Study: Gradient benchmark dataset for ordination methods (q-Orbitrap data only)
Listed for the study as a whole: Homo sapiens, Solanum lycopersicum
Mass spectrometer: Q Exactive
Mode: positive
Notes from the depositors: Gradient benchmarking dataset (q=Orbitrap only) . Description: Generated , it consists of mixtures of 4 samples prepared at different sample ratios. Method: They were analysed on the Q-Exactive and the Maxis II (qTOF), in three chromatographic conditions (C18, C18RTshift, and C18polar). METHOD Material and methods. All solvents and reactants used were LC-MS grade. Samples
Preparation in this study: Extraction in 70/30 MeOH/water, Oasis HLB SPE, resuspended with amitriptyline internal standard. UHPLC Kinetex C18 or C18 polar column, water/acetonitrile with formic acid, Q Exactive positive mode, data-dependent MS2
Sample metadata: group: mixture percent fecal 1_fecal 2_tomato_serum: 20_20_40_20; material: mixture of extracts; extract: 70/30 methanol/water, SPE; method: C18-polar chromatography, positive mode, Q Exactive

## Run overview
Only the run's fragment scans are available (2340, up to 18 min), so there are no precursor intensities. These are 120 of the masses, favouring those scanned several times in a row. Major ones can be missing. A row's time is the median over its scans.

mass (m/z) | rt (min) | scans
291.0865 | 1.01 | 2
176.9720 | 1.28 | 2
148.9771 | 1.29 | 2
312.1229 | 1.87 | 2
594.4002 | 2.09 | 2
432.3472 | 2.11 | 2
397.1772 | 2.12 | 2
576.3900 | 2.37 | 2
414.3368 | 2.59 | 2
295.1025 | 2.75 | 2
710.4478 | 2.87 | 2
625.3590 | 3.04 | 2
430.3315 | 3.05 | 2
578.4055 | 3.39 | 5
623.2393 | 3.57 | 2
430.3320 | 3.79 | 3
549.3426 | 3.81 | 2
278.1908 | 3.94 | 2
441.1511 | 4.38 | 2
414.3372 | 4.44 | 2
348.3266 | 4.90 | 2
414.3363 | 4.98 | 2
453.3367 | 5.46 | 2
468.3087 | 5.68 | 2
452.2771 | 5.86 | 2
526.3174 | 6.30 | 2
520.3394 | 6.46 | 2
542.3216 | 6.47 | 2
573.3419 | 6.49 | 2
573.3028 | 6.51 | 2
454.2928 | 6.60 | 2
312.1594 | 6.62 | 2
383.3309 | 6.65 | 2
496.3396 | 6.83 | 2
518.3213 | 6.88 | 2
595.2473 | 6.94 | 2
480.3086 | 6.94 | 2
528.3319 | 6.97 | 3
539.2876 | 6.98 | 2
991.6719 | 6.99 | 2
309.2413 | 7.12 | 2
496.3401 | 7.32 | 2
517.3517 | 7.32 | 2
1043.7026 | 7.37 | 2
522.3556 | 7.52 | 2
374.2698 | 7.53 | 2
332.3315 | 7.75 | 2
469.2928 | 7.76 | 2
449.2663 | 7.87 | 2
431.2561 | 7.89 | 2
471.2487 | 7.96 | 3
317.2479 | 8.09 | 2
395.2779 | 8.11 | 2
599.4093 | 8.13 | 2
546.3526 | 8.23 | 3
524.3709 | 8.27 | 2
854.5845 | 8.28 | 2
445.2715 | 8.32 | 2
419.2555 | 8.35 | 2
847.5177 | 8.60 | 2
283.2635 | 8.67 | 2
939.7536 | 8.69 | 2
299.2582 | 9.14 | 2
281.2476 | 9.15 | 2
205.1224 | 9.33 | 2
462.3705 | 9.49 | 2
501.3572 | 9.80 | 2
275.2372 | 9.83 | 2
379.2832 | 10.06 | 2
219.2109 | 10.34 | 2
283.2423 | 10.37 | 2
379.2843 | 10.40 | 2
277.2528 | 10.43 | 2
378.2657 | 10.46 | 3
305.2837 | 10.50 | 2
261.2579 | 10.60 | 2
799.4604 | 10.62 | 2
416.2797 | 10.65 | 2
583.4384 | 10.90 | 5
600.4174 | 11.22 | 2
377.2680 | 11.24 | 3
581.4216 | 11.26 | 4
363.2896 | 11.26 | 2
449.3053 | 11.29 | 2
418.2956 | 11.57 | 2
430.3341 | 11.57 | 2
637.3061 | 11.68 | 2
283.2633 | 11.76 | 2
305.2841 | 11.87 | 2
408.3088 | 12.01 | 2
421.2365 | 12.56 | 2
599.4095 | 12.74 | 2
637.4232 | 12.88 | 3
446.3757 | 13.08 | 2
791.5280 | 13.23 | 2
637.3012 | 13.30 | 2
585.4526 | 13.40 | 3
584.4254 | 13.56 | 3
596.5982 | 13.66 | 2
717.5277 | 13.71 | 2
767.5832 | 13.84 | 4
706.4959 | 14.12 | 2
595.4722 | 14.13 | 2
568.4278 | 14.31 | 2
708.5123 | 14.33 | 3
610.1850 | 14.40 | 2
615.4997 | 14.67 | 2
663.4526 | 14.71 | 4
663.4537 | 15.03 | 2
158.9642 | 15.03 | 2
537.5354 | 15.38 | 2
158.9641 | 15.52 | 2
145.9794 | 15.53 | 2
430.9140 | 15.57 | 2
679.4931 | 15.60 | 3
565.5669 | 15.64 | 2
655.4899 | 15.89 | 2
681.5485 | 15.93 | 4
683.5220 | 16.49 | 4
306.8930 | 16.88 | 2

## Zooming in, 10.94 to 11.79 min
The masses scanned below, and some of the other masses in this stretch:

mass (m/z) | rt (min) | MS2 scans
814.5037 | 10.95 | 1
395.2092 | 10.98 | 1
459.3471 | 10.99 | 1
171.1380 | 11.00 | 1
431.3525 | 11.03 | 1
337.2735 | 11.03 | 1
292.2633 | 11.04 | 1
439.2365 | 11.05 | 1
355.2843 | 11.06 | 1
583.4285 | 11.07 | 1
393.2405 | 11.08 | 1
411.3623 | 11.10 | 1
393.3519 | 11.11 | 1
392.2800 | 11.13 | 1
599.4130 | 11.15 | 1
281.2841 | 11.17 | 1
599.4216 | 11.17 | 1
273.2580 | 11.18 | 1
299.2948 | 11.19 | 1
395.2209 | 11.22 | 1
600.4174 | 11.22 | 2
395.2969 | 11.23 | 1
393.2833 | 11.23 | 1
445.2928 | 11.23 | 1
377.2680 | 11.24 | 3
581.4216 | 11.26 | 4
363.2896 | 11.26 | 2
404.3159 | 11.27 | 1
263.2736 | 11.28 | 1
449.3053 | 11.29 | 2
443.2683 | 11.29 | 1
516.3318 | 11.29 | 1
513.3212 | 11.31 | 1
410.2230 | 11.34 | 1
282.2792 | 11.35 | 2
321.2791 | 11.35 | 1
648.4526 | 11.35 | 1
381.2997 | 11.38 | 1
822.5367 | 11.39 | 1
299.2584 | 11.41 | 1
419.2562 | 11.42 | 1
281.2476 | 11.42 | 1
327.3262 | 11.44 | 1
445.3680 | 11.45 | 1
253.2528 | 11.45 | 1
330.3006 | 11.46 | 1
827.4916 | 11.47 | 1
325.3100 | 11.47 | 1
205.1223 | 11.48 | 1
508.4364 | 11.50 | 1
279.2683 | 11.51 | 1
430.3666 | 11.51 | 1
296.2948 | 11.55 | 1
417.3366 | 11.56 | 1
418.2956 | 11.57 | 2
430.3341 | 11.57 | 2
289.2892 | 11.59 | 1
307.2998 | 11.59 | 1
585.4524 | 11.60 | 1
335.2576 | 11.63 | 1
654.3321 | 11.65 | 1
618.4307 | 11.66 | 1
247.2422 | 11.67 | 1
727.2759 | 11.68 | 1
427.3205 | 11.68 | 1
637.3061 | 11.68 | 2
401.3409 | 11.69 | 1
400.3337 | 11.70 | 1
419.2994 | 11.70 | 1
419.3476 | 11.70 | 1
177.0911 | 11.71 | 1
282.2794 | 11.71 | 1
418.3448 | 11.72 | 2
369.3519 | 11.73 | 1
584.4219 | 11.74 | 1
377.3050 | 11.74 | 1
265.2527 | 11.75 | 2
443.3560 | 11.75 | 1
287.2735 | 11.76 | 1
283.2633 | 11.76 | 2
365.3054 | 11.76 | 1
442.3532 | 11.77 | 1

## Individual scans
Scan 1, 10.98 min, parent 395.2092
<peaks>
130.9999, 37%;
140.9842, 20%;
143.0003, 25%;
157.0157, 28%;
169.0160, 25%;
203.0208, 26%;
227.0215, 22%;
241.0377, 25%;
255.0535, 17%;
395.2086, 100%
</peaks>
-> Likely metal adduct ion.

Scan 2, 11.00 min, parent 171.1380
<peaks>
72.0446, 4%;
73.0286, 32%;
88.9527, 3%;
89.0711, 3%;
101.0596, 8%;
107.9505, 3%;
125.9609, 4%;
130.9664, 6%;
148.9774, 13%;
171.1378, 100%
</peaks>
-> By mass alone: 101.0596 C5H9O2+, 73.0286 C3H5O2+. Formula: undetermined. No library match.

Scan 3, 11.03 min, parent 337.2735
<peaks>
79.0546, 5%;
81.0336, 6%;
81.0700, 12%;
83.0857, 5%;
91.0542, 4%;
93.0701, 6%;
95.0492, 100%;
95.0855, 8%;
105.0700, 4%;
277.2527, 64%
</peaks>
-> Ion formula probably C21H37O3+.
Assigned peaks:
  79.0546 C6H7+
  81.0336 C5H5O+
  81.0700 C6H9+
  83.0857 C6H11+
  91.0542 C7H7+
  93.0701 C7H9+
  95.0492 C6H7O+
  95.0855 C7H11+
  105.0700 C8H9+
  277.2527 C19H33O+

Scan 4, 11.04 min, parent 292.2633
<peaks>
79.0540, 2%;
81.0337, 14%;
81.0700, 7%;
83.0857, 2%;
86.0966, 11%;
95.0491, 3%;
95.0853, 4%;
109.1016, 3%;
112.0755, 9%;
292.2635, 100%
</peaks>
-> Probably FA 14:2 amide of piperidine, C19H33NO, as [M+H]+.
Assigned peaks:
  79.0540 C6H7+
  81.0337 C5H5O+
  81.0700 C6H9+
  83.0857 C6H11+
  86.0966 C5H12N+
  95.0491 C6H7O+
  95.0853 C7H11+
  109.1016 C8H13+
  112.0755 C6H10NO+
  292.2635 C19H34NO+ precursor

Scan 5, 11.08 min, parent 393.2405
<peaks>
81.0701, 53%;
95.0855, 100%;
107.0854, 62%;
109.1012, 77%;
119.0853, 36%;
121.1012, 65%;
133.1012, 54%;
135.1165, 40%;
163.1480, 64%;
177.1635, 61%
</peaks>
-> C21H38KO4+; most likely C21H38O4 as [M+K]+. No structure assigned. Another ion of the same compound would help confirm this.
Assigned peaks:
  81.0701 C6H9+
  95.0855 C7H11+
  107.0854 C8H11+
  109.1012 C8H13+
  119.0853 C9H11+
  133.1012 C10H13+
  163.1480 C12H19+
  177.1635 C13H21+

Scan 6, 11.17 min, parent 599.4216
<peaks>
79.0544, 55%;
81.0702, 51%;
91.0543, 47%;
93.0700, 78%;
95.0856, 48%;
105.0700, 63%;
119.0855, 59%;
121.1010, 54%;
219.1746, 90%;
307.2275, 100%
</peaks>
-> By mass alone: 119.0855 C9H11+, 105.0700 C8H9+, 95.0856 C7H11+, 93.0700 C7H9+, 91.0543 C7H7+, 81.0702 C6H9+, 79.0544 C6H7+. Often a marker: 91.0543 (benzyl or tropylium); isomers are possible. Tentative formulas, best first: C39H55N2O3+ 0.37. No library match.

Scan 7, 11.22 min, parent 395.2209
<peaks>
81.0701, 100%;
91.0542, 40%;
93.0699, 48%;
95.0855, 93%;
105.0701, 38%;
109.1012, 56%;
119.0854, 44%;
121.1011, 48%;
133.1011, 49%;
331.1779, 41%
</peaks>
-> By mass alone: 133.1011 C10H13+, 119.0854 C9H11+, 109.1012 C8H13+, 105.0701 C8H9+, 95.0855 C7H11+, 93.0699 C7H9+, 91.0542 C7H7+, 81.0701 C6H9+. Often a marker: 91.0542 (benzyl or tropylium); isomers are possible. Tentative formulas, best first: C17H35N2O6S+ 0.11. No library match.

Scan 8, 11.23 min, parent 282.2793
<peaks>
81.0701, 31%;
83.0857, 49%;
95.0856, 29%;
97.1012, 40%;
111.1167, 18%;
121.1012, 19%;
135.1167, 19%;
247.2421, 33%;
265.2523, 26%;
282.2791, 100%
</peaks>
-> A weak lead: FA 18:1 amide, C18H35NO, [M+H]+.
Assigned peaks:
  81.0701 C6H9+
  83.0857 C6H11+
  95.0856 C7H11+
  97.1012 C7H13+
  111.1167 C8H15+
  247.2421 C18H31+
  265.2523 C18H33O+
  282.2791 C18H36NO+ precursor

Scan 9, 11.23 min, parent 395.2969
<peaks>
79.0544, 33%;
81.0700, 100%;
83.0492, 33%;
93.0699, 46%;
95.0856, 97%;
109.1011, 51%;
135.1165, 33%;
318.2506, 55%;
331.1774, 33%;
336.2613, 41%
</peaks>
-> By mass alone: 109.1011 C8H13+, 95.0856 C7H11+, 93.0699 C7H9+, 83.0492 C5H7O+, 81.0700 C6H9+, 79.0544 C6H7+. Formula: undetermined. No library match.

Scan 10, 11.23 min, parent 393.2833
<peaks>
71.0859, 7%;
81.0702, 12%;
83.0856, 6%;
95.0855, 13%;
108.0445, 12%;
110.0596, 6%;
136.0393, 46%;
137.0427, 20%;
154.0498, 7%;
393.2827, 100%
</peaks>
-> Ion formula probably C23H38NO4+. What was isolated is the M+1 isotope of that ion.

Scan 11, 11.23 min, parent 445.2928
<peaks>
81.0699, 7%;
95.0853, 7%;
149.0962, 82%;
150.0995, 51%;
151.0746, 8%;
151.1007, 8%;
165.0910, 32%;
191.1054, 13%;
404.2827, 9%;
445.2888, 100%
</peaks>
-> By mass alone: 149.0962 C10H13O+, 95.0853 C7H11+, 81.0699 C6H9+. Formula: undetermined. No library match.

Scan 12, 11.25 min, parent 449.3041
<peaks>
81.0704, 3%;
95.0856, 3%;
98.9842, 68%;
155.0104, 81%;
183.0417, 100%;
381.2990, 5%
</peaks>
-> Tentative formulas, best first: C23H46O6P+ 0.16. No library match.

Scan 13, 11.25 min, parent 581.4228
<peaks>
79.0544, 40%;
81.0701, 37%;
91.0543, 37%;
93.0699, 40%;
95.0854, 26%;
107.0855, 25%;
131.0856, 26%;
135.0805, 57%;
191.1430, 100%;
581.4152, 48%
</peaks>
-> By mass alone: 135.0805 C9H11O+, 131.0856 C10H11+, 107.0855 C8H11+, 95.0854 C7H11+, 93.0699 C7H9+, 91.0543 C7H7+, 81.0701 C6H9+, 79.0544 C6H7+. Often a marker: 91.0543 (benzyl or tropylium); isomers are possible. Formula: undetermined. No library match. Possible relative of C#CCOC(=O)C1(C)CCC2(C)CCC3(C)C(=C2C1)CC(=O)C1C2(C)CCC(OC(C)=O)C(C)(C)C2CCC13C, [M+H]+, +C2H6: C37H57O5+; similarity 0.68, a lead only.

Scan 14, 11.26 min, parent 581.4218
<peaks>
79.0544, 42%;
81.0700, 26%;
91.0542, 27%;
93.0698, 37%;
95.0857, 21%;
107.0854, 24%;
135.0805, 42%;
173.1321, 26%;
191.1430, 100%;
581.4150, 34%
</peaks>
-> By mass alone: 173.1321 C13H17+, 135.0805 C9H11O+, 107.0854 C8H11+, 95.0857 C7H11+, 93.0698 C7H9+, 91.0542 C7H7+, 81.0700 C6H9+, 79.0544 C6H7+. Often a marker: 91.0542 (benzyl or tropylium); isomers are possible. Tentative formulas, best first: C37H57O5+ 0.35. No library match. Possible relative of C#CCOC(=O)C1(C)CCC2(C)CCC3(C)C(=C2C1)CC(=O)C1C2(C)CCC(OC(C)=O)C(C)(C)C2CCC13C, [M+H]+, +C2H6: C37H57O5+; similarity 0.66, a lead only.

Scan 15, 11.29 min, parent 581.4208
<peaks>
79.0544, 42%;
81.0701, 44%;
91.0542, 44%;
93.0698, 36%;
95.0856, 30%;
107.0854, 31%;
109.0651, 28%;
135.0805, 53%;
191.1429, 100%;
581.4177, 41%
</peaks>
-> Tentative formulas, best first: C37H57O5+ 0.89. Under C37H57O5+: fragment formulas: 191.1429 C13H19O+, 135.0805 C9H11O+, 109.0651 C7H9O+, 107.0854 C8H11+, 95.0856 C7H11+, 93.0698 C7H9+, 91.0542 C7H7+, 81.0701 C6H9+, 79.0544 C6H7+. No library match.

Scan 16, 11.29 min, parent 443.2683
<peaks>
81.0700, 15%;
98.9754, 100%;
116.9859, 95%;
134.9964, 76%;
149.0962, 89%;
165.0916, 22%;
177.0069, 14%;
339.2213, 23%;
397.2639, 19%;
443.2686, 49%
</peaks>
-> By mass alone: 165.0916 C10H13O2+, 149.0962 C10H13O+, 81.0700 C6H9+. Formula: undetermined. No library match.

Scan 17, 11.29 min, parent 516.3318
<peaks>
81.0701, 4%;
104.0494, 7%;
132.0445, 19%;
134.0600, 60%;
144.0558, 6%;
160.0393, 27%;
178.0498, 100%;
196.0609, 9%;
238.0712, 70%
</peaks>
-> Ion formula probably C31H48O4P+. What was isolated is the M+1 isotope of that ion.

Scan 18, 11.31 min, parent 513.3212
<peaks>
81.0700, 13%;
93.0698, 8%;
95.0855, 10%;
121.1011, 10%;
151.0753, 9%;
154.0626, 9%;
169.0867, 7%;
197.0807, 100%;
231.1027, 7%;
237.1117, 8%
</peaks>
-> Ion formula probably C31H45O6+.
Assigned peaks:
  81.0700 C6H9+
  93.0698 C7H9+
  95.0855 C7H11+
  151.0753 C9H11O2+
  169.0867 C9H13O3+
  197.0807 C10H13O4+
  237.1117 C13H17O4+

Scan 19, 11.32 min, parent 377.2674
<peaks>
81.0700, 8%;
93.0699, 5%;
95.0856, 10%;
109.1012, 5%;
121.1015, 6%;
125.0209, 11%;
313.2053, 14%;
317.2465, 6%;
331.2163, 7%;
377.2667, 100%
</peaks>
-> Ion formula probably C23H37O4+.
Assigned peaks:
  81.0700 C6H9+
  93.0699 C7H9+
  95.0856 C7H11+
  109.1012 C8H13+
  317.2465 C21H33O2+
  377.2667 C23H37O4+ precursor

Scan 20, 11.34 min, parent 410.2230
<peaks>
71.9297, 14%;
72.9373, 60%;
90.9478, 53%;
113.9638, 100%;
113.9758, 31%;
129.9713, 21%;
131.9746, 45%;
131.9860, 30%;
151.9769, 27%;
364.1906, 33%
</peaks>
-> Formula: undetermined. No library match.

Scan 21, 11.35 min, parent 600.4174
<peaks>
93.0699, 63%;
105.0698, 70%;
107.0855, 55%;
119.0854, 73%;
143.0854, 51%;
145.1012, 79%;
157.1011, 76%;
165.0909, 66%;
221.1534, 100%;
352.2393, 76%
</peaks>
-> By mass alone: 157.1011 C12H13+, 145.1012 C11H13+, 143.0854 C11H11+, 119.0854 C9H11+, 107.0855 C8H11+, 105.0698 C8H9+, 93.0699 C7H9+. Tentative formulas, best first: C36H59NO4P+ 0.22. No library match.

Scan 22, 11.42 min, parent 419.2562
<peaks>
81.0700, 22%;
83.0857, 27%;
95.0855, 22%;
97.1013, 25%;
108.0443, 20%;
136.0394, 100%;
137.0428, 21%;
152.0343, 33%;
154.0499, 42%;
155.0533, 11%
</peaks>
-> By mass alone: 154.0499 C7H8NO3+, 108.0443 C6H6NO+, 97.1013 C7H13+, 95.0855 C7H11+, 83.0857 C6H11+, 81.0700 C6H9+. Formula: undetermined. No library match.

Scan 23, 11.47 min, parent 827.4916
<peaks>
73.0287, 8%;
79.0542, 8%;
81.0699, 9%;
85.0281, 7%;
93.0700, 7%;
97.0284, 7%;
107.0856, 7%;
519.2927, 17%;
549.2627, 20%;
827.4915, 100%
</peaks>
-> C45H72NaO12+; most likely C45H72O12 as [M+Na]+. No structure assigned. Another ion of the same compound would help confirm this.
Assigned peaks:
  73.0287 C3H5O2+
  79.0542 C6H7+
  81.0699 C6H9+
  85.0281 C4H5O2+
  93.0700 C7H9+
  97.0284 C5H5O2+
  107.0856 C8H11+
  519.2927 C27H44NaO8+
  827.4915 C45H72NaO12+ precursor

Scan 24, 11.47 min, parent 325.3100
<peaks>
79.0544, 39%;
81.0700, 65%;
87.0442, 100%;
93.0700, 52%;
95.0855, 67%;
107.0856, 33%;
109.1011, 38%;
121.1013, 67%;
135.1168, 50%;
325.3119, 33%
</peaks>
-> A weak lead: FA 21:1, C21H40O2, [M+H]+.
Assigned peaks:
  79.0544 C6H7+
  81.0700 C6H9+
  87.0442 C4H7O2+
  93.0700 C7H9+
  95.0855 C7H11+
  107.0856 C8H11+
  109.1011 C8H13+
  325.3119 C21H41O2+ precursor

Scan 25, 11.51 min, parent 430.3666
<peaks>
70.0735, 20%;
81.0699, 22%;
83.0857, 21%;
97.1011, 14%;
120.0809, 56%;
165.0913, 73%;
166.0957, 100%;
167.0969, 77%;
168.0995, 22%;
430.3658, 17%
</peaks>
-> By mass alone: 165.0913 C10H13O2+, 120.0809 C8H10N+, 97.1011 C7H13+, 83.0857 C6H11+, 81.0699 C6H9+. Often a marker: 120.0809 (phenylalanine immonium); isomers are possible. Formula: undetermined. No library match.

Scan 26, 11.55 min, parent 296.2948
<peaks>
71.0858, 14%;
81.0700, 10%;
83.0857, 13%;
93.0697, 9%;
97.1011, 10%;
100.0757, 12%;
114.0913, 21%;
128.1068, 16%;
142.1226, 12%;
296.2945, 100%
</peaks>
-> The ion is C19H38NO+.
Assigned peaks:
  71.0858 C5H11+
  81.0700 C6H9+
  83.0857 C6H11+
  93.0697 C7H9+
  97.1011 C7H13+
  100.0757 C5H10NO+
  114.0913 C6H12NO+
  128.1068 C7H14NO+
  142.1226 C8H16NO+
  296.2945 C19H38NO+ precursor

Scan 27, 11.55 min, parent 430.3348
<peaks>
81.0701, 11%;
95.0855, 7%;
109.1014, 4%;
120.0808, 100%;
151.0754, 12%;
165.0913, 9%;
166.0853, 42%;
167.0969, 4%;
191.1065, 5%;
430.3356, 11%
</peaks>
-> By mass alone: 165.0913 C10H13O2+, 151.0754 C9H11O2+, 120.0808 C8H10N+, 95.0855 C7H11+, 81.0701 C6H9+. Often a marker: 120.0808 (phenylalanine immonium); isomers are possible. Formula: undetermined. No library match.

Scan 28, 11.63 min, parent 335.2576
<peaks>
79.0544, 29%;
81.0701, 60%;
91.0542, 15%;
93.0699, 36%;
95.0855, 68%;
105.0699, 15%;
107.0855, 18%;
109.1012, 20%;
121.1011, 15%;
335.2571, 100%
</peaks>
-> A weak lead: MG 18:3, C21H36O4, [M+H-H2O]+.
Assigned peaks:
  79.0544 C6H7+
  81.0701 C6H9+
  91.0542 C7H7+
  93.0699 C7H9+
  95.0855 C7H11+
  105.0699 C8H9+
  107.0855 C8H11+
  109.1012 C8H13+
  335.2571 C21H35O3+ precursor

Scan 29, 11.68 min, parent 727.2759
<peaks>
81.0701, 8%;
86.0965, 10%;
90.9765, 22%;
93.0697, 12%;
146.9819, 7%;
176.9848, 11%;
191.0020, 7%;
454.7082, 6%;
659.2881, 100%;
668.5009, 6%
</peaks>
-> By mass alone: 93.0697 C7H9+, 86.0965 C5H12N+, 81.0701 C6H9+. Formula: undetermined. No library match.

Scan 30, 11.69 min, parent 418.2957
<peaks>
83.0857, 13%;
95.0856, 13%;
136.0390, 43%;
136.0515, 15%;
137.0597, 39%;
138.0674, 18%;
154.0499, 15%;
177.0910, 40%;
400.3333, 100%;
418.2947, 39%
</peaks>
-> C25H40NO4+; most likely C25H39NO4 as [M+H]+. No structure assigned. This scan alone may not settle the call.
Assigned peaks:
  83.0857 C6H11+
  95.0856 C7H11+
  136.0390 C7H6NO2+
  136.0515 C8H8O2+•
  137.0597 C8H9O2+
  138.0674 C8H10O2+•
  154.0499 C7H8NO3+
  177.0910 C11H13O2+
  418.2947 C25H40NO4+ precursor

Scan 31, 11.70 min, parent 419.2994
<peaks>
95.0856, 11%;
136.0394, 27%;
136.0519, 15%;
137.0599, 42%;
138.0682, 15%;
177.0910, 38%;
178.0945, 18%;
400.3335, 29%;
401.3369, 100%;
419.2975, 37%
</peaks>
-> By mass alone: 137.0599 C8H9O2+, 95.0856 C7H11+. Formula: undetermined. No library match.

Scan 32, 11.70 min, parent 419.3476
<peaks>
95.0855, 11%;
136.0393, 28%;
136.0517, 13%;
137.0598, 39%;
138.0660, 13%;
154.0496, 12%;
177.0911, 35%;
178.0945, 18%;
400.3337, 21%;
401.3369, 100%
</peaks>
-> Neutral losses: H2O to 401.3369. Tentative formulas, best first: C22H47N2O5+ 0.76. The first would be C22H46N2O5 as [M+H]+. Under C22H47N2O5+: assigned product ions: 401.3369 C22H45N2O4+, 177.0911 C11H13O2+, 154.0496 C7H8NO3+, 137.0598 C8H9O2+, 136.0393 C7H6NO2+, 95.0855 C7H11+. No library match.

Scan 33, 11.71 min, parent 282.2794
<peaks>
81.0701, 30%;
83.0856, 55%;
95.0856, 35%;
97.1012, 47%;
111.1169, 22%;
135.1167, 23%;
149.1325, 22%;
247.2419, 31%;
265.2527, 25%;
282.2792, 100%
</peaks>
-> A weak lead: FA 18:1 amide, C18H35NO, [M+H]+.
Assigned peaks:
  81.0701 C6H9+
  83.0856 C6H11+
  95.0856 C7H11+
  97.1012 C7H13+
  111.1169 C8H15+
  149.1325 C11H17+
  247.2419 C18H31+
  265.2527 C18H33O+
  282.2792 C18H36NO+ precursor

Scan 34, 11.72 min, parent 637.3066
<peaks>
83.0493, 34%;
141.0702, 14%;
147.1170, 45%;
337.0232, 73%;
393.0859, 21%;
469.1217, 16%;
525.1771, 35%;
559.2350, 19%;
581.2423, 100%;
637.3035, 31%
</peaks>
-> [M+H]+ of C33H50O8P2; best candidate, uncertain: CC(C)(C)c1ccc(OP2(=O)OCC3(CO2)COP(=O)(Oc2ccc(C(C)(C)C)cc2C(C)(C)C)OC3)c(C(C)(C)C)c1.
Candidates for C33H50O8P2 [M+H]+, with the chance of each:
  CC(C)(C)c1ccc(OP2(=O)OCC3(CO2)COP(=O)(Oc2ccc(C(C)(C)C)cc2C(C)(C)C)OC3)c(C(C)(C)C)c1 (62%)
  none of these (38%)
Assigned peaks:
  83.0493 C5H7O+
  141.0702 C11H9+
  147.1170 C11H15+
  337.0232 C11H15O8P2+
  393.0859 C15H23O8P2+
  581.2423 C29H43O8P2+
  637.3035 C33H51O8P2+ precursor

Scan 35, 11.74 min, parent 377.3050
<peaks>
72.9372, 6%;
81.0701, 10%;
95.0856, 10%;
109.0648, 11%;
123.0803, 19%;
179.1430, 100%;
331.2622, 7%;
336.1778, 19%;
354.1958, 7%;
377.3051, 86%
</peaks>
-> C24H41O3+; most likely C24H40O3 as [M+H]+. No structure assigned.
Candidates for C24H40O3 [M+H]+, with the chance of each:
  CCCCCc1oc(C=CCCCCCCCCC(=O)OCC)c(C)c1C (in silico) (16%)
  none of these (84%)
Assigned peaks:
  81.0701 C6H9+
  95.0856 C7H11+
  109.0648 C7H9O+
  123.0803 C8H11O+
  179.1430 C12H19O+
  331.2622 C22H35O2+
  377.3051 C24H41O3+ precursor

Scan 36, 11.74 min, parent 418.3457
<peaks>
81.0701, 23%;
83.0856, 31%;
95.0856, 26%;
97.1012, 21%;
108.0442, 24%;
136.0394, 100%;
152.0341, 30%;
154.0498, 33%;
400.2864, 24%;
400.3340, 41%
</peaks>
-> Neutral losses: H2O to 400.3340. By mass alone: 154.0498 C7H8NO3+, 108.0442 C6H6NO+, 97.1012 C7H13+, 95.0856 C7H11+, 83.0856 C6H11+, 81.0701 C6H9+. Formula: undetermined. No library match.

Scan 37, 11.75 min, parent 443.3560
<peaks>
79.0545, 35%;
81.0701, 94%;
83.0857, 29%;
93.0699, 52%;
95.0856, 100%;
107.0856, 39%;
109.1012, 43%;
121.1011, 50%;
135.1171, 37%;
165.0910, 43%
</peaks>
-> C25H48NO5+; most likely C25H44O5 as [M+NH4]+. No structure assigned. What was isolated is the M+1 isotope of that ion.

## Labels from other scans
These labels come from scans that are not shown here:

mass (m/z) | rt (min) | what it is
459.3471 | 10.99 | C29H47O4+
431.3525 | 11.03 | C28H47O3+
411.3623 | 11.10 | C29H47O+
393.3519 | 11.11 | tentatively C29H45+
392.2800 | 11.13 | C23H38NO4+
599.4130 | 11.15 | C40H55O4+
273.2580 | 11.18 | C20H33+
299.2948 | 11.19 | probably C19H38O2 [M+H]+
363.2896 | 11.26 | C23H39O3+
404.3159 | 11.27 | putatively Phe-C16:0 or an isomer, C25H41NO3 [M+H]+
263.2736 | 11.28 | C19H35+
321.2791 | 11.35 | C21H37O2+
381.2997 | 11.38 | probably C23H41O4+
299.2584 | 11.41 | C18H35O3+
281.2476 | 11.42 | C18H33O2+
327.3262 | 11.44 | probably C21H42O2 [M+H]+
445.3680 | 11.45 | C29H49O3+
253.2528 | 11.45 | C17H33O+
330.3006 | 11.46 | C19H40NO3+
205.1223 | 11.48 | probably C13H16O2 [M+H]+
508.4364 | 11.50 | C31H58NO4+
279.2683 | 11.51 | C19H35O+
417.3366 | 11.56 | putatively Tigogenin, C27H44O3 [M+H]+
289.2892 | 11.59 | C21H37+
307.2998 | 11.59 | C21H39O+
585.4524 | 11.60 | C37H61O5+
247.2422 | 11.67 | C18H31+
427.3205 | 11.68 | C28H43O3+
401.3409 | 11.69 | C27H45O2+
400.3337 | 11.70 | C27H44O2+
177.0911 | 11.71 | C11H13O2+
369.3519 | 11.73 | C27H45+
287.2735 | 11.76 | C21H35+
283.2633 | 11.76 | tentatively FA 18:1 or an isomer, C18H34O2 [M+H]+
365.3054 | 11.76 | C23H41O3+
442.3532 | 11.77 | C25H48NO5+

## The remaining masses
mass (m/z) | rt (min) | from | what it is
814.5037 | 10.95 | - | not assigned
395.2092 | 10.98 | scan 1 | probably a metal adduct ion
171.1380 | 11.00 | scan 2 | not assigned
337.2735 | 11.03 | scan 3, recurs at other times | tentatively C21H37O3+ (perhaps background, or a peak's tail)
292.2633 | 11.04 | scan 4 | likely FA 14:2 amide of piperidine, C19H33NO [M+H]+
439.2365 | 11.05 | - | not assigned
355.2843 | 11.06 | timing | probably [M+H]+ of the molecule that gives 393.2405 (C21H38O4)
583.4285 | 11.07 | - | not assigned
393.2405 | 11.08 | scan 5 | probably C21H38O4 [M+K]+
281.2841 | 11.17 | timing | probably [M+H-H2O]+ of the molecule that gives 299.2948 (C19H38O2)
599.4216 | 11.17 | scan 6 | not assigned
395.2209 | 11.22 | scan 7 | not assigned
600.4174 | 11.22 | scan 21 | not assigned
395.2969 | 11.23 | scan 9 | not assigned
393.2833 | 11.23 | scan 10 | perhaps an isotope peak of C23H38NO4+
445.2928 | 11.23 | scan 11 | not assigned
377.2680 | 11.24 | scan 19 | tentatively C23H37O4+
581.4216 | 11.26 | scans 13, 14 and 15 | not assigned
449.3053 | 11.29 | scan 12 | not assigned
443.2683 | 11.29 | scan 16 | not assigned
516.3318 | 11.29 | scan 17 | perhaps an isotope peak of C31H48O4P+
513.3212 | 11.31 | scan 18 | tentatively C31H45O6+
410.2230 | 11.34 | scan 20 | not assigned
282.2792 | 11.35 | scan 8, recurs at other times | tentatively FA 18:1 amide, C18H35NO [M+H]+, usually a lab contaminant (perhaps background, or a peak's tail)
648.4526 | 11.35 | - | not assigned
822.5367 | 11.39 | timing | probably [M+NH4]+ of the molecule that gives 827.4916 (C45H72O12)
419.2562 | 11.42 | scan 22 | not assigned
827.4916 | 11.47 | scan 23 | probably C45H72O12 [M+Na]+
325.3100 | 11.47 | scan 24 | tentatively FA 21:1, C21H40O2 [M+H]+
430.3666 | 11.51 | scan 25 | not assigned
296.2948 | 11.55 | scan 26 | C19H38NO+
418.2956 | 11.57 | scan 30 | probably C25H39NO4 [M+H]+
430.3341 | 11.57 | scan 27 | not assigned
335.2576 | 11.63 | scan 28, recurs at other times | tentatively MG 18:3, C21H36O4 [M+H-H2O]+ (perhaps background, or a peak's tail)
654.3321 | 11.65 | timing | probably [M+NH4]+ of the molecule that gives 637.3061 (C33H50O8P2), usually a lab contaminant
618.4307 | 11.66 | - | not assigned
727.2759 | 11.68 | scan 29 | not assigned
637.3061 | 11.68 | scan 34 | tentatively CC(C)(C)c1ccc(OP2(=O)OCC3(CO2)COP(=O)(Oc2ccc(C(C)(C)C)cc2C(C)(C)C)OC3)c(C(C)(C)C)c1, C33H50O8P2 [M+H]+, usually a lab contaminant
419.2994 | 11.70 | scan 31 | not assigned
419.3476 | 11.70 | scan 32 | not assigned
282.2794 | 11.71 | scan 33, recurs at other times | tentatively FA 18:1 amide, C18H35NO [M+H]+, usually a lab contaminant (perhaps background, or a peak's tail)
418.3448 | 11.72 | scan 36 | not assigned
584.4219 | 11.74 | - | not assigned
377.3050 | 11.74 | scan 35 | probably C24H40O3 [M+H]+
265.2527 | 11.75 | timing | probably [M+H-H2O]+ of the molecule that gives 283.2633 (tentatively FA 18:1 or an isomer)
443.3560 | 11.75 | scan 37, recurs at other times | perhaps an isotope peak of C25H48NO5+ (perhaps background, or a peak's tail)

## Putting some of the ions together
- At 11.08 min, 2 masses probably come from one molecule, C21H38O4: 393.2405 [M+K]+ and 355.2843 [M+H]+.
- At 11.19 min, 2 masses probably come from one molecule, C19H38O2: 299.2948 [M+H]+ and 281.2841 [M+H-H2O]+.
- At 11.47 min, 2 masses probably come from one molecule, C45H72O12: 827.4916 [M+Na]+ and 822.5367 [M+NH4]+.
- At 11.68 min, 2 masses probably come from one molecule, tentatively CC(C)(C)c1ccc(OP2(=O)OCC3(CO2)COP(=O)(Oc2ccc(C(C)(C)C)cc2C(C)(C)C)OC3)c(C(C)(C)C)c1 (C33H50O8P2), usually a lab contaminant: 637.3061 [M+H]+ and 654.3321 [M+NH4]+.
- At 11.76 min, 2 masses probably come from one molecule, tentatively FA 18:1 or an isomer (C18H34O2): 283.2633 [M+H]+ and 265.2527 [M+H-H2O]+.